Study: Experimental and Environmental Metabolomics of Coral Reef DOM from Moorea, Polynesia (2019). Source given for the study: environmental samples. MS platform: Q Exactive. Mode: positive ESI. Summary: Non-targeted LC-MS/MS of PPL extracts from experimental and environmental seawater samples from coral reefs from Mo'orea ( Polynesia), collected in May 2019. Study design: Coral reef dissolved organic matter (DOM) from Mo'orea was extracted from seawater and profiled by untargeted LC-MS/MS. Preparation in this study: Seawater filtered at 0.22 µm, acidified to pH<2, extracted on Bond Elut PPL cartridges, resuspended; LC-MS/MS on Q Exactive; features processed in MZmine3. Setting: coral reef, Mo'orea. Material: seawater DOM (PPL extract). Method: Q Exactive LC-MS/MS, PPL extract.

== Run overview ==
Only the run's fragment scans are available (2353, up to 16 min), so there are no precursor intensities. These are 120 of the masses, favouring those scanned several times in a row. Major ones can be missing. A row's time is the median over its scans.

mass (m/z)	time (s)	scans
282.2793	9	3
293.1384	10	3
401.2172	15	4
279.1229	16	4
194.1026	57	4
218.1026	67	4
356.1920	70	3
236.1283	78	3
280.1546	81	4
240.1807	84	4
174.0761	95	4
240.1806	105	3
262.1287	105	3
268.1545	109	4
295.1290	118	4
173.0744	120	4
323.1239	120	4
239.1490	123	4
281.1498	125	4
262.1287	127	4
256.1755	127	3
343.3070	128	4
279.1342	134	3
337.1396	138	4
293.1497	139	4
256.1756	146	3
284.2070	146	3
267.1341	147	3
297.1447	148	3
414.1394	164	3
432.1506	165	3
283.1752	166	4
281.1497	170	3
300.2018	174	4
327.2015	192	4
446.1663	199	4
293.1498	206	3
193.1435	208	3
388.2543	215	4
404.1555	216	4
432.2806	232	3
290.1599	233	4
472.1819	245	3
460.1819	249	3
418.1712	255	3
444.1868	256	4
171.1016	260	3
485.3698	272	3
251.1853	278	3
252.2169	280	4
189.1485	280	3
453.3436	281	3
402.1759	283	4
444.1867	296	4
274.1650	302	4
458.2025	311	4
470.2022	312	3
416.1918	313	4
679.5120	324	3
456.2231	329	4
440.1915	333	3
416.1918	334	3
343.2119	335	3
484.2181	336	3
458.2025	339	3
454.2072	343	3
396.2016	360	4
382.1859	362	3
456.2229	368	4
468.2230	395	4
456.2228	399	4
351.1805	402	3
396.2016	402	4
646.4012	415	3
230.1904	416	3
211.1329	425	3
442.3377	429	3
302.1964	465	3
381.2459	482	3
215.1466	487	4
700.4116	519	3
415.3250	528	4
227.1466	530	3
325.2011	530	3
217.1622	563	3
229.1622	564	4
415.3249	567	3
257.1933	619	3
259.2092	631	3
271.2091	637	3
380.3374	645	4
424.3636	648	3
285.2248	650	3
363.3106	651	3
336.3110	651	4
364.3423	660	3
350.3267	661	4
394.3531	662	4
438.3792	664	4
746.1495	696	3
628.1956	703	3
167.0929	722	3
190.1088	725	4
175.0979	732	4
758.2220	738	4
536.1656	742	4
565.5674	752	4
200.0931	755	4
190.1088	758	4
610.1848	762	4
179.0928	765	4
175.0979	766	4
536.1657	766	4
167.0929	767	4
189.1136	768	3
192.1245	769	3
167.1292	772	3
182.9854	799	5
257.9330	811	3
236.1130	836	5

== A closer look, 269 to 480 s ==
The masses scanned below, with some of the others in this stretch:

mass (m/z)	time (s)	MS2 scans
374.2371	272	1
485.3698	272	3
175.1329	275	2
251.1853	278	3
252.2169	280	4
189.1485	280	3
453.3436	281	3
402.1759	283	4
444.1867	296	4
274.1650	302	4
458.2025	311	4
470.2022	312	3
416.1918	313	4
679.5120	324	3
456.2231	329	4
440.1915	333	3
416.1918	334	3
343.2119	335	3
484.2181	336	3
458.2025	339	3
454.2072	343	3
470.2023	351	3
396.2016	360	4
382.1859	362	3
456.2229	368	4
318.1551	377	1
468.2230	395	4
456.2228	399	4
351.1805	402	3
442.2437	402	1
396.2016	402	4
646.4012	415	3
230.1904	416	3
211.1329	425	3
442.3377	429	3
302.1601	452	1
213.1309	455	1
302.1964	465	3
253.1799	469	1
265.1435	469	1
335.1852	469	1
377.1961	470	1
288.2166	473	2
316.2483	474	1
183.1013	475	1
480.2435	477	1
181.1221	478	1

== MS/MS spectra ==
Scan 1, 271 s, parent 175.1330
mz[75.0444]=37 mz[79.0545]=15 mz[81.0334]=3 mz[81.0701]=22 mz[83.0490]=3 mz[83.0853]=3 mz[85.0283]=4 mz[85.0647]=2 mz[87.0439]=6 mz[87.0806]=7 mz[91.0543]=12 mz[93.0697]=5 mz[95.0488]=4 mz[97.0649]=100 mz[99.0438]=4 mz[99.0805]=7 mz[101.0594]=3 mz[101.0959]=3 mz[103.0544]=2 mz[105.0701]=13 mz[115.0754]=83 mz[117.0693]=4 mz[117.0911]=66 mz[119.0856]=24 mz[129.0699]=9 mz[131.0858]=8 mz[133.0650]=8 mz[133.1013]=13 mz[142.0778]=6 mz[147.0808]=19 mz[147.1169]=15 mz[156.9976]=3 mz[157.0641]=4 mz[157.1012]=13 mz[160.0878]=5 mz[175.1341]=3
Ion C9H19O3+, likely [M+H]+ of C9H18O3; structure open.
Peaks: m/z 175.1341 C9H19O3+ precursor; m/z 117.0911 C6H13O2+; m/z 115.0754 C6H11O2+; m/z 105.0701 C8H9+; m/z 99.0805 C6H11O+; m/z 97.0649 C6H9O+; m/z 95.0488 C6H7O+; m/z 93.0697 C7H9+; m/z 91.0543 C7H7+; m/z 87.0806 C5H11O+; m/z 87.0439 C4H7O2+; m/z 81.0701 C6H9+; m/z 79.0545 C6H7+; m/z 75.0444 C3H7O2+

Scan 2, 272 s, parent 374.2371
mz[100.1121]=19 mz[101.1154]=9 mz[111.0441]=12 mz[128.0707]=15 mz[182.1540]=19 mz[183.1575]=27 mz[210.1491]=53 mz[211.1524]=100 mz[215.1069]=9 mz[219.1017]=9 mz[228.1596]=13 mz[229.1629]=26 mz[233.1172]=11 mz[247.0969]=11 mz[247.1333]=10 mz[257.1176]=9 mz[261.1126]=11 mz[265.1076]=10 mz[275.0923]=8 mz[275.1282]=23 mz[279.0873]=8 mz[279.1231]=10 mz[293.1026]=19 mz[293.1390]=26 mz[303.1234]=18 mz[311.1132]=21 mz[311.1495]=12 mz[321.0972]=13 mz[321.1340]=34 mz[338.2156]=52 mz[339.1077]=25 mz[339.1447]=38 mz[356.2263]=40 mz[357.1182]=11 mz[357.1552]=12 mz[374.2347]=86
Composition C18H33N2O6+; not identified further. What was isolated is the M+1 isotope of that ion.

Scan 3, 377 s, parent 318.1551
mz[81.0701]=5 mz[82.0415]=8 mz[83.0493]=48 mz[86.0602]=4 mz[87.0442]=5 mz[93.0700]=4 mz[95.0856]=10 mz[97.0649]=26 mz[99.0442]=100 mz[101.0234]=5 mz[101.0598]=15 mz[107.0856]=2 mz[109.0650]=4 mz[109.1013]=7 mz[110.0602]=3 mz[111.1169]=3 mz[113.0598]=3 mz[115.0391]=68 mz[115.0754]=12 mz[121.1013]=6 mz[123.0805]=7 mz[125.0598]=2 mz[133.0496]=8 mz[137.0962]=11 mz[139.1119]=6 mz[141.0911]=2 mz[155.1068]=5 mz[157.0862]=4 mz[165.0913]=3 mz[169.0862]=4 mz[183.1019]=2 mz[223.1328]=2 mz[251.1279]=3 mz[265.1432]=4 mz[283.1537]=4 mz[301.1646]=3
Ion formula probably C14H24NO7+.
Peaks: m/z 157.0862 C8H13O3+; m/z 155.1068 C9H15O2+; m/z 139.1119 C9H15O+; m/z 137.0962 C9H13O+; m/z 133.0496 C5H9O4+; m/z 123.0805 C8H11O+; m/z 121.1013 C9H13+; m/z 115.0754 C6H11O2+; m/z 115.0391 C5H7O3+; m/z 109.1013 C8H13+; m/z 101.0598 C5H9O2+; m/z 101.0234 C4H5O3+; m/z 99.0442 C5H7O2+; m/z 97.0649 C6H9O+; m/z 95.0856 C7H11+; m/z 87.0442 C4H7O2+; m/z 83.0493 C5H7O+; m/z 81.0701 C6H9+

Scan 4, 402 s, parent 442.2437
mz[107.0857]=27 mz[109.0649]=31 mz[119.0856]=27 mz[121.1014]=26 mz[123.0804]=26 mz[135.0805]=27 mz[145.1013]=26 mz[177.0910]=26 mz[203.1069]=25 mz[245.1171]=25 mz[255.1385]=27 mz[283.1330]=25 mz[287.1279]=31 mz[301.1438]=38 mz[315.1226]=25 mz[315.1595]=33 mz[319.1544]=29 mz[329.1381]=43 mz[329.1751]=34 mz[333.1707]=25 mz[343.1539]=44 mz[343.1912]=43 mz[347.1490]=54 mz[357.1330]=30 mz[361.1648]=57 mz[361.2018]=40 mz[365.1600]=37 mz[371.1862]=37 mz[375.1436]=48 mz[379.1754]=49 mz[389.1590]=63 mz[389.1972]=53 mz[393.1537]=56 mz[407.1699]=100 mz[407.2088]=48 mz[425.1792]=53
Ion C22H36NO8+, likely [M+NH4]+ of C22H32O8; structure open.
Peaks: m/z 389.1972 C22H29O6+; m/z 379.1754 C20H27O7+; m/z 371.1862 C22H27O5+; m/z 365.1600 C19H25O7+; m/z 361.2018 C21H29O5+; m/z 361.1648 C20H25O6+; m/z 347.1490 C19H23O6+; m/z 343.1912 C21H27O4+; m/z 343.1539 C20H23O5+; m/z 333.1707 C19H25O5+; m/z 329.1751 C20H25O4+; m/z 329.1381 C19H21O5+; m/z 315.1595 C19H23O4+; m/z 203.1069 C13H15O2+; m/z 177.0910 C11H13O2+; m/z 145.1013 C11H13+; m/z 135.0805 C9H11O+; m/z 123.0804 C8H11O+; m/z 121.1014 C9H13+; m/z 119.0856 C9H11+; m/z 109.0649 C7H9O+; m/z 107.0857 C8H11+
Possible structures for C22H32O8 [M+NH4]+ (probability): Nigakilactone h, COC1=CC(C)C2CC3OC(=O)CC4(O)C(C)(O)C(OC)C(O)C(C2(C)C1=O)C34C (10%); other (90%)

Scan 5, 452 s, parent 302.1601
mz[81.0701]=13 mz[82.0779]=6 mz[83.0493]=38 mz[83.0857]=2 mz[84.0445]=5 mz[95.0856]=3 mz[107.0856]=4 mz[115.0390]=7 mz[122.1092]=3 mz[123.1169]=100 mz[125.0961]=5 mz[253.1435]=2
Ion formula probably C14H24NO6+.
Peaks: m/z 125.0961 C8H13O+; m/z 123.1169 C9H15+; m/z 115.0390 C5H7O3+; m/z 84.0445 C4H6NO+; m/z 83.0493 C5H7O+; m/z 81.0701 C6H9+

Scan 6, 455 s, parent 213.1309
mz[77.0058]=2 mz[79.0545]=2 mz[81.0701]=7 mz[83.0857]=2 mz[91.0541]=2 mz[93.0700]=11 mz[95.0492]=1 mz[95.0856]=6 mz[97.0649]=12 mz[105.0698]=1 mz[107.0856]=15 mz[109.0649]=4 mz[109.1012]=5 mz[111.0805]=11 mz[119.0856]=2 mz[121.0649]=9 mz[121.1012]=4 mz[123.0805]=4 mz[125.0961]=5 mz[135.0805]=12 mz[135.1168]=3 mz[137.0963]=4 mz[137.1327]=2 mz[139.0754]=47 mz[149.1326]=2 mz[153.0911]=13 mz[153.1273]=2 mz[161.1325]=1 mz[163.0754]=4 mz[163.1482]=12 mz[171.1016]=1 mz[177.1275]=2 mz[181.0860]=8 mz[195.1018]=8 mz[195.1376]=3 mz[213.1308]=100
Ion C12H21OS+, likely [M+H]+ of C12H20OS; structure open. This scan alone may not settle the call.
Peaks: m/z 213.1308 C12H21OS+ precursor; m/z 163.1482 C12H19+; m/z 153.1273 C10H17O+; m/z 137.1327 C10H17+; m/z 137.0963 C9H13O+; m/z 135.1168 C10H15+; m/z 135.0805 C9H11O+; m/z 125.0961 C8H13O+; m/z 123.0805 C8H11O+; m/z 121.1012 C9H13+; m/z 121.0649 C8H9O+; m/z 119.0856 C9H11+; m/z 111.0805 C7H11O+; m/z 109.1012 C8H13+; m/z 109.0649 C7H9O+; m/z 107.0856 C8H11+; m/z 97.0649 C6H9O+; m/z 95.0856 C7H11+; m/z 93.0700 C7H9+; m/z 83.0857 C6H11+; m/z 81.0701 C6H9+; m/z 79.0545 C6H7+; m/z 77.0058 C2H5OS+

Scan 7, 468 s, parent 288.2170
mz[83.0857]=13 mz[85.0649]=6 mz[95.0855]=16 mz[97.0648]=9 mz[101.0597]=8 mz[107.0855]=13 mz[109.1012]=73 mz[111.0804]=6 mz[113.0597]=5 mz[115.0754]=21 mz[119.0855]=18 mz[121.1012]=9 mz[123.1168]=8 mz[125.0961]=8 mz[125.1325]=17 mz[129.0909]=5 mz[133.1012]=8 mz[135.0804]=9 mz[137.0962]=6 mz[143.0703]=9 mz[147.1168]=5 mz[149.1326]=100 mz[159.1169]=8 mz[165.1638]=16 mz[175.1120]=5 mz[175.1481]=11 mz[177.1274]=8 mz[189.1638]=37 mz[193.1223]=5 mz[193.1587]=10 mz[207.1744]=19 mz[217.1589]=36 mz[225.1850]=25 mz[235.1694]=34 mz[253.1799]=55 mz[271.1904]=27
Ion C15H30NO4+, likely [M+NH4]+ of C15H26O4; structure open.
Peaks: m/z 271.1904 C15H27O4+; m/z 253.1799 C15H25O3+; m/z 235.1694 C15H23O2+; m/z 225.1850 C14H25O2+; m/z 217.1589 C15H21O+; m/z 207.1744 C14H23O+; m/z 193.1587 C13H21O+; m/z 193.1223 C12H17O2+; m/z 189.1638 C14H21+; m/z 177.1274 C12H17O+; m/z 175.1481 C13H19+; m/z 175.1120 C12H15O+; m/z 165.1638 C12H21+; m/z 159.1169 C12H15+; m/z 149.1326 C11H17+; m/z 147.1168 C11H15+; m/z 143.0703 C7H11O3+; m/z 137.0962 C9H13O+; m/z 135.0804 C9H11O+; m/z 133.1012 C10H13+; m/z 129.0909 C7H13O2+; m/z 125.1325 C9H17+; m/z 125.0961 C8H13O+; m/z 123.1168 C9H15+; m/z 121.1012 C9H13+; m/z 119.0855 C9H11+; m/z 115.0754 C6H11O2+; m/z 113.0597 C6H9O2+; m/z 111.0804 C7H11O+; m/z 109.1012 C8H13+; m/z 107.0855 C8H11+; m/z 101.0597 C5H9O2+; m/z 97.0648 C6H9O+; m/z 95.0855 C7H11+; m/z 85.0649 C5H9O+; m/z 83.0857 C6H11+

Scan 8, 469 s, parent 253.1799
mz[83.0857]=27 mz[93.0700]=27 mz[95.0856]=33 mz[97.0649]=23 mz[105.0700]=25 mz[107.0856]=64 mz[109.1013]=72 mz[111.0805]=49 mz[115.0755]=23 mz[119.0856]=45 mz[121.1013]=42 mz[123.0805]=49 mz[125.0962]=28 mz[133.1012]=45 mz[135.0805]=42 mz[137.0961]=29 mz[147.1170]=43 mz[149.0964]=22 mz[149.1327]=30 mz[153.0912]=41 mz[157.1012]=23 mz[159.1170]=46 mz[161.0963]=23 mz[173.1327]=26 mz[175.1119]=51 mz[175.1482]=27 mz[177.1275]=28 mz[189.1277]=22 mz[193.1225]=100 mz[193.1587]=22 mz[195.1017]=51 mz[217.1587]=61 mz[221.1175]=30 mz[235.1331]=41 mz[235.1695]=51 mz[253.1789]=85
Appears at about the same time as scan 7, and together they fit one molecule, C15H26O4, as [M+NH4]+ there and [M+H-H2O]+ here. The ion is then C15H25O3+.
Peaks: m/z 253.1789 C15H25O3+ precursor; m/z 235.1695 C15H23O2+; m/z 217.1587 C15H21O+; m/z 195.1017 C11H15O3+; m/z 193.1587 C13H21O+; m/z 193.1225 C12H17O2+; m/z 189.1277 C13H17O+; m/z 177.1275 C12H17O+; m/z 175.1482 C13H19+; m/z 175.1119 C12H15O+; m/z 173.1327 C13H17+; m/z 159.1170 C12H15+; m/z 157.1012 C12H13+; m/z 153.0912 C9H13O2+; m/z 149.1327 C11H17+; m/z 149.0964 C10H13O+; m/z 147.1170 C11H15+; m/z 137.0961 C9H13O+; m/z 135.0805 C9H11O+; m/z 133.1012 C10H13+; m/z 125.0962 C8H13O+; m/z 123.0805 C8H11O+; m/z 121.1013 C9H13+; m/z 119.0856 C9H11+; m/z 115.0755 C6H11O2+; m/z 111.0805 C7H11O+; m/z 109.1013 C8H13+; m/z 107.0856 C8H11+; m/z 105.0700 C8H9+; m/z 97.0649 C6H9O+; m/z 95.0856 C7H11+; m/z 93.0700 C7H9+; m/z 83.0857 C6H11+

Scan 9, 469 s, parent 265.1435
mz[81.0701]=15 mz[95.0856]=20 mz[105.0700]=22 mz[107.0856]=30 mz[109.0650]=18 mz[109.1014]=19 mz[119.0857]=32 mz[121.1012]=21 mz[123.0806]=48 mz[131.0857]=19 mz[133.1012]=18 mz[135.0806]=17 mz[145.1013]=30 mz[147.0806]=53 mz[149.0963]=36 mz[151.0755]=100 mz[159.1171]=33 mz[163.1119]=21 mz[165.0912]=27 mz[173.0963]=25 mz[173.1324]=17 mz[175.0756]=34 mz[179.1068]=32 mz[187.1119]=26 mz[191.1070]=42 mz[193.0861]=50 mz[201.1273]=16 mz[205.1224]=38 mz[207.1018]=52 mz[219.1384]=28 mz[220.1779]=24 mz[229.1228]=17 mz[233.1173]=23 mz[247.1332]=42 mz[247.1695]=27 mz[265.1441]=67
Composition C15H21O4+; not identified further.
Peaks: m/z 265.1441 C15H21O4+ precursor; m/z 247.1332 C15H19O3+; m/z 233.1173 C14H17O3+; m/z 229.1228 C15H17O2+; m/z 219.1384 C14H19O2+; m/z 207.1018 C12H15O3+; m/z 205.1224 C13H17O2+; m/z 201.1273 C14H17O+; m/z 193.0861 C11H13O3+; m/z 191.1070 C12H15O2+; m/z 187.1119 C13H15O+; m/z 179.1068 C11H15O2+; m/z 175.0756 C11H11O2+; m/z 173.1324 C13H17+; m/z 173.0963 C12H13O+; m/z 165.0912 C10H13O2+; m/z 163.1119 C11H15O+; m/z 159.1171 C12H15+; m/z 151.0755 C9H11O2+; m/z 149.0963 C10H13O+; m/z 147.0806 C10H11O+; m/z 145.1013 C11H13+; m/z 135.0806 C9H11O+; m/z 133.1012 C10H13+; m/z 131.0857 C10H11+; m/z 123.0806 C8H11O+; m/z 121.1012 C9H13+; m/z 119.0857 C9H11+; m/z 109.1014 C8H13+; m/z 109.0650 C7H9O+; m/z 107.0856 C8H11+; m/z 105.0700 C8H9+; m/z 95.0856 C7H11+; m/z 81.0701 C6H9+

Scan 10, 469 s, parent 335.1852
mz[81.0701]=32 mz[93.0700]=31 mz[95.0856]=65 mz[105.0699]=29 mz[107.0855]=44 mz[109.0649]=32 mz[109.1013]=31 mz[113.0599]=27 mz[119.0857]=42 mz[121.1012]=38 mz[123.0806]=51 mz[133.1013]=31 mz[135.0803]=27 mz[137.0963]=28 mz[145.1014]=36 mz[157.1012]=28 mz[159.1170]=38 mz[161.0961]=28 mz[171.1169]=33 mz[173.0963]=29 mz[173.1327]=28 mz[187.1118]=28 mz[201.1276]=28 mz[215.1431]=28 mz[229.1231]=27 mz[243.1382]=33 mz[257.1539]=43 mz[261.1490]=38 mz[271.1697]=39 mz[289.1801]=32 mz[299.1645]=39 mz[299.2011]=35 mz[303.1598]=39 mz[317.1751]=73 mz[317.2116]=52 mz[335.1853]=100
Composition C19H27O5+; not identified further.
Peaks: m/z 335.1853 C19H27O5+ precursor; m/z 317.1751 C19H25O4+; m/z 303.1598 C18H23O4+; m/z 299.1645 C19H23O3+; m/z 289.1801 C18H25O3+; m/z 271.1697 C18H23O2+; m/z 261.1490 C16H21O3+; m/z 257.1539 C17H21O2+; m/z 243.1382 C16H19O2+; m/z 229.1231 C15H17O2+; m/z 215.1431 C15H19O+; m/z 201.1276 C14H17O+; m/z 187.1118 C13H15O+; m/z 173.1327 C13H17+; m/z 173.0963 C12H13O+; m/z 171.1169 C13H15+; m/z 161.0961 C11H13O+; m/z 159.1170 C12H15+; m/z 157.1012 C12H13+; m/z 145.1014 C11H13+; m/z 137.0963 C9H13O+; m/z 135.0803 C9H11O+; m/z 133.1013 C10H13+; m/z 123.0806 C8H11O+; m/z 121.1012 C9H13+; m/z 119.0857 C9H11+; m/z 113.0599 C6H9O2+; m/z 109.1013 C8H13+; m/z 109.0649 C7H9O+; m/z 107.0855 C8H11+; m/z 105.0699 C8H9+; m/z 95.0856 C7H11+; m/z 93.0700 C7H9+; m/z 81.0701 C6H9+

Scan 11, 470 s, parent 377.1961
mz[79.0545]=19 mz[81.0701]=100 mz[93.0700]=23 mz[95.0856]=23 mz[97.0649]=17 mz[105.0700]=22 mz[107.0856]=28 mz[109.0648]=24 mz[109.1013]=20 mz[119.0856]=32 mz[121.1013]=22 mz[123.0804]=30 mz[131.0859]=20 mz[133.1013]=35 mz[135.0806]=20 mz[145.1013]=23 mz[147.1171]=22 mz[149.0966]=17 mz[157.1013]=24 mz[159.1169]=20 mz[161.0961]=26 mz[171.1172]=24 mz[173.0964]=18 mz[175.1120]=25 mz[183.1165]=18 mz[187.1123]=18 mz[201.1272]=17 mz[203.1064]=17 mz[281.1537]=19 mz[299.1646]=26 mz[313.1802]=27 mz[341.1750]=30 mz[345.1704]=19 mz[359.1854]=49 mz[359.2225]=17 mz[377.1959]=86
Composition C21H29O6+; not identified further.
Peaks: m/z 377.1959 C21H29O6+ precursor; m/z 359.1854 C21H27O5+; m/z 345.1704 C20H25O5+; m/z 341.1750 C21H25O4+; m/z 313.1802 C20H25O3+; m/z 299.1646 C19H23O3+; m/z 281.1537 C19H21O2+; m/z 203.1064 C13H15O2+; m/z 201.1272 C14H17O+; m/z 187.1123 C13H15O+; m/z 183.1165 C14H15+; m/z 175.1120 C12H15O+; m/z 173.0964 C12H13O+; m/z 171.1172 C13H15+; m/z 161.0961 C11H13O+; m/z 159.1169 C12H15+; m/z 157.1013 C12H13+; m/z 149.0966 C10H13O+; m/z 147.1171 C11H15+; m/z 145.1013 C11H13+; m/z 135.0806 C9H11O+; m/z 133.1013 C10H13+; m/z 131.0859 C10H11+; m/z 123.0804 C8H11O+; m/z 121.1013 C9H13+; m/z 119.0856 C9H11+; m/z 109.1013 C8H13+; m/z 109.0648 C7H9O+; m/z 107.0856 C8H11+; m/z 105.0700 C8H9+; m/z 97.0649 C6H9O+; m/z 95.0856 C7H11+; m/z 93.0700 C7H9+; m/z 81.0701 C6H9+; m/z 79.0545 C6H7+

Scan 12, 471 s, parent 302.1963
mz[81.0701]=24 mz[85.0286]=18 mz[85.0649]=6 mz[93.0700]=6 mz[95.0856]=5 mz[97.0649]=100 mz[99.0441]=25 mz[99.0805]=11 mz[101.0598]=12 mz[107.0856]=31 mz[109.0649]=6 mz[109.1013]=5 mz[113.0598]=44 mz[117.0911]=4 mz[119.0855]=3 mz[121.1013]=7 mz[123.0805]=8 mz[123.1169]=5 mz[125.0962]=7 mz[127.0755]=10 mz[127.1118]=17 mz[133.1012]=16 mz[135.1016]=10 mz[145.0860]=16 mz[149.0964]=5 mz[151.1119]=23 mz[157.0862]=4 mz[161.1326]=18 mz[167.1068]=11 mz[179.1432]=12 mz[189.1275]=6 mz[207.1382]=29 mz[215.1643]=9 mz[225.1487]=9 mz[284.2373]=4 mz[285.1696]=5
Composition C15H28NO5+; not identified further.
Peaks: m/z 285.1696 C15H25O5+; m/z 225.1487 C13H21O3+; m/z 215.1643 C12H23O3+; m/z 207.1382 C13H19O2+; m/z 189.1275 C13H17O+; m/z 179.1432 C12H19O+; m/z 167.1068 C10H15O2+; m/z 161.1326 C12H17+; m/z 157.0862 C8H13O3+; m/z 151.1119 C10H15O+; m/z 149.0964 C10H13O+; m/z 145.0860 C7H13O3+; m/z 135.1016 C6H15O3+; m/z 133.1012 C10H13+; m/z 127.1118 C8H15O+; m/z 127.0755 C7H11O2+; m/z 125.0962 C8H13O+; m/z 123.1169 C9H15+; m/z 123.0805 C8H11O+; m/z 121.1013 C9H13+; m/z 113.0598 C6H9O2+; m/z 109.1013 C8H13+; m/z 109.0649 C7H9O+; m/z 107.0856 C8H11+; m/z 101.0598 C5H9O2+; m/z 99.0805 C6H11O+; m/z 99.0441 C5H7O2+; m/z 97.0649 C6H9O+; m/z 95.0856 C7H11+; m/z 93.0700 C7H9+; m/z 85.0649 C5H9O+; m/z 85.0286 C4H5O2+; m/z 81.0701 C6H9+

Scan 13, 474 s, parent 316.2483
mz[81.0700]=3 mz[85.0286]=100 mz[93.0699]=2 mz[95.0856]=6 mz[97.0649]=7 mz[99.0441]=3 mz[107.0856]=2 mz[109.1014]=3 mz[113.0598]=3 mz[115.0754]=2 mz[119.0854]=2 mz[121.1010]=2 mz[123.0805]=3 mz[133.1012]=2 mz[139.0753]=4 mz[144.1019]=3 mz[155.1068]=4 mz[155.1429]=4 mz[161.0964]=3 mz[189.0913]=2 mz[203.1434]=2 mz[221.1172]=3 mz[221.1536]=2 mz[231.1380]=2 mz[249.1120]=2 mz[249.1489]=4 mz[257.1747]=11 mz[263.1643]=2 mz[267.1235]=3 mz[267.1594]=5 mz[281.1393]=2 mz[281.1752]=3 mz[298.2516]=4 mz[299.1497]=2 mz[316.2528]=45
[M+H]+ of CAR 10:0, C17H33NO4 (rule-based lipid annotation).
Peaks: m/z 257.1747 C14H25O4+; m/z 155.1429 C10H19O+; m/z 139.0753 C8H11O2+; m/z 97.0649 C6H9O+; m/z 95.0856 C7H11+; m/z 85.0286 C4H5O2+

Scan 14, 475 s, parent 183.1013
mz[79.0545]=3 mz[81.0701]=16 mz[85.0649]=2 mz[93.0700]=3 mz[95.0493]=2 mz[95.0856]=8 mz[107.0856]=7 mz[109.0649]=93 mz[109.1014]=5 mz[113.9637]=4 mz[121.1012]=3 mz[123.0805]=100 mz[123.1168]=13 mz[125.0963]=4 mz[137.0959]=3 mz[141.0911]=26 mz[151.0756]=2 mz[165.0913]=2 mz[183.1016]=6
Composition C10H15O3+; not identified further.
Peaks: m/z 183.1016 C10H15O3+ precursor; m/z 141.0911 C8H13O2+; m/z 125.0963 C8H13O+; m/z 123.0805 C8H11O+; m/z 109.1014 C8H13+; m/z 109.0649 C7H9O+; m/z 107.0856 C8H11+; m/z 95.0856 C7H11+; m/z 81.0701 C6H9+

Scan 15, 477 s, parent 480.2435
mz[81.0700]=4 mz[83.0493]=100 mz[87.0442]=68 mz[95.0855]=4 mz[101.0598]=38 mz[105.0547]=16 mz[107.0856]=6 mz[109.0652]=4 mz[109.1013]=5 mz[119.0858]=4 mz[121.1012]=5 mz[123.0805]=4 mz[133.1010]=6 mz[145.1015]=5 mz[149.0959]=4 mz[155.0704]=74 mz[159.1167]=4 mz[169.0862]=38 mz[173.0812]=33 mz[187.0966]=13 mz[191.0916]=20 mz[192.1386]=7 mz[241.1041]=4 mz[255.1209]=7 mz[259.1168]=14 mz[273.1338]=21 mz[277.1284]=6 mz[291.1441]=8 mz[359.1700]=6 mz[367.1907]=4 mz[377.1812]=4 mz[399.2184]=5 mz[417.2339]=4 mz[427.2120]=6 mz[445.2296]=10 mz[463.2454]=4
Ion C21H38NO11+, likely [M+NH4]+ of C21H34O11; structure open. Likely class: Carboxylic acids and derivatives.
Peaks: m/z 377.1812 C17H29O9+; m/z 359.1700 C17H27O8+; m/z 291.1441 C13H23O7+; m/z 277.1284 C12H21O7+; m/z 273.1338 C13H21O6+; m/z 259.1168 C12H19O6+; m/z 192.1386 C12H18NO+; m/z 191.0916 C8H15O5+; m/z 187.0966 C9H15O4+; m/z 173.0812 C8H13O4+; m/z 169.0862 C9H13O3+; m/z 155.0704 C8H11O3+; m/z 145.1015 C11H13+; m/z 133.1010 C10H13+; m/z 123.0805 C8H11O+; m/z 121.1012 C9H13+; m/z 119.0858 C9H11+; m/z 109.1013 C8H13+; m/z 109.0652 C7H9O+; m/z 107.0856 C8H11+; m/z 105.0547 C4H9O3+; m/z 101.0598 C5H9O2+; m/z 95.0855 C7H11+; m/z 87.0442 C4H7O2+; m/z 83.0493 C5H7O+

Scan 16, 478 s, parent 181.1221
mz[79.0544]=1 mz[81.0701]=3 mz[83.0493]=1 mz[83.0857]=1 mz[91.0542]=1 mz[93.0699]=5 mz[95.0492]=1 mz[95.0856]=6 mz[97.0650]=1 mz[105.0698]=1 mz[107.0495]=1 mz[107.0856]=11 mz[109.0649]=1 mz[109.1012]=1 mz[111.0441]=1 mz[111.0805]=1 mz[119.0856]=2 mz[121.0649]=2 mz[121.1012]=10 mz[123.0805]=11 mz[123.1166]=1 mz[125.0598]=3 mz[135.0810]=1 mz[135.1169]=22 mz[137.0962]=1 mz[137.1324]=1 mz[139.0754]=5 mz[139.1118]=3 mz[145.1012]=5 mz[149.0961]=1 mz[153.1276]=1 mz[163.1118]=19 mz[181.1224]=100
Neutral formula C11H16O2 ([M+H]+); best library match Dihydroactinidiolide, SMILES CC1(C)CCCC2(C)OC(=O)C=C12. A positional isomer or stereoisomer could give the same spectrum. Compound class: Organoheterocyclic compounds > Benzofurans.
Peaks: m/z 181.1224 C11H17O2+ precursor; m/z 163.1118 C11H15O+; m/z 153.1276 C10H17O+; m/z 145.1012 C11H13+; m/z 139.0754 C8H11O2+; m/z 137.1324 C10H17+; m/z 135.1169 C10H15+; m/z 125.0598 C7H9O2+; m/z 123.0805 C8H11O+; m/z 121.1012 C9H13+; m/z 121.0649 C8H9O+; m/z 119.0856 C9H11+; m/z 111.0441 C6H7O2+; m/z 109.1012 C8H13+; m/z 107.0856 C8H11+; m/z 107.0495 C7H7O+; m/z 105.0698 C8H9+; m/z 97.0650 C6H9O+; m/z 95.0856 C7H11+; m/z 93.0699 C7H9+; m/z 91.0542 C7H7+; m/z 83.0857 C6H11+; m/z 81.0701 C6H9+; m/z 79.0544 C6H7+

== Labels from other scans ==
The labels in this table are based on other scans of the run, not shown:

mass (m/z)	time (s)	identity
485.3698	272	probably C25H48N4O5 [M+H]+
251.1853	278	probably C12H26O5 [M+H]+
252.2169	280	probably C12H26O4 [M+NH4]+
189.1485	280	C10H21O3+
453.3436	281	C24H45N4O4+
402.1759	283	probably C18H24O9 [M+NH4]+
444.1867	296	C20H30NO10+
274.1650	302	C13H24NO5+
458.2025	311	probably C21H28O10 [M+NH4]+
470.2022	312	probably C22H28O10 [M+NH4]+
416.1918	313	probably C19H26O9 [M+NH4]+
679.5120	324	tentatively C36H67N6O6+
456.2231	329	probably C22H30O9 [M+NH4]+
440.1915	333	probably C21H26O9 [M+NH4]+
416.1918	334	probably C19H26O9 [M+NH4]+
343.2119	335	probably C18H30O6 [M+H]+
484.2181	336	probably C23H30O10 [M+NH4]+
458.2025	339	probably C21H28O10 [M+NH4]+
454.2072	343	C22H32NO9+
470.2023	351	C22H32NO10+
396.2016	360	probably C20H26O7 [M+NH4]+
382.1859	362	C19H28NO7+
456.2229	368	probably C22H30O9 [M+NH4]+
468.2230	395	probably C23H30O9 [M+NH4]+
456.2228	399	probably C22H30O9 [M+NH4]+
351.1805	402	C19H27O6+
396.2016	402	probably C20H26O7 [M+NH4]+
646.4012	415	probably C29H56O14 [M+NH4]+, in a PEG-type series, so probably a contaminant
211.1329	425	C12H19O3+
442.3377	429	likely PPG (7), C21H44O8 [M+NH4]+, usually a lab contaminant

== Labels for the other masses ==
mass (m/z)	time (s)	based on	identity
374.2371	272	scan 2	perhaps an isotope peak of C18H33N2O6+
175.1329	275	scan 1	probably C9H18O3 [M+H]+
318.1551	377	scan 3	tentatively C14H24NO7+
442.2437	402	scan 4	probably C22H32O8 [M+NH4]+
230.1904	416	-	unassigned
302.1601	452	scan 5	tentatively C14H24NO6+
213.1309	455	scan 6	probably C12H20OS [M+H]+
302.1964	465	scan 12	C15H28NO5+
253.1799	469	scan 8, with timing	probably [M+H-H2O]+ of the molecule that gives 288.2166 (C15H26O4)
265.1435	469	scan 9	C15H21O4+
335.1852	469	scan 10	C19H27O5+
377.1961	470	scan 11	C21H29O6+
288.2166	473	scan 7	probably C15H26O4 [M+NH4]+
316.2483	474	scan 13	CAR 10:0, C17H33NO4 [M+H]+
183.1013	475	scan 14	C10H15O3+
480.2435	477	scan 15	probably C21H34O11 [M+NH4]+
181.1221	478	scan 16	putatively Dihydroactinidiolide, C11H16O2 [M+H]+

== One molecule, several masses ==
- At 473 s, 2 masses probably come from one molecule, C15H26O4: 288.2166 [M+NH4]+ and 253.1799 [M+H-H2O]+.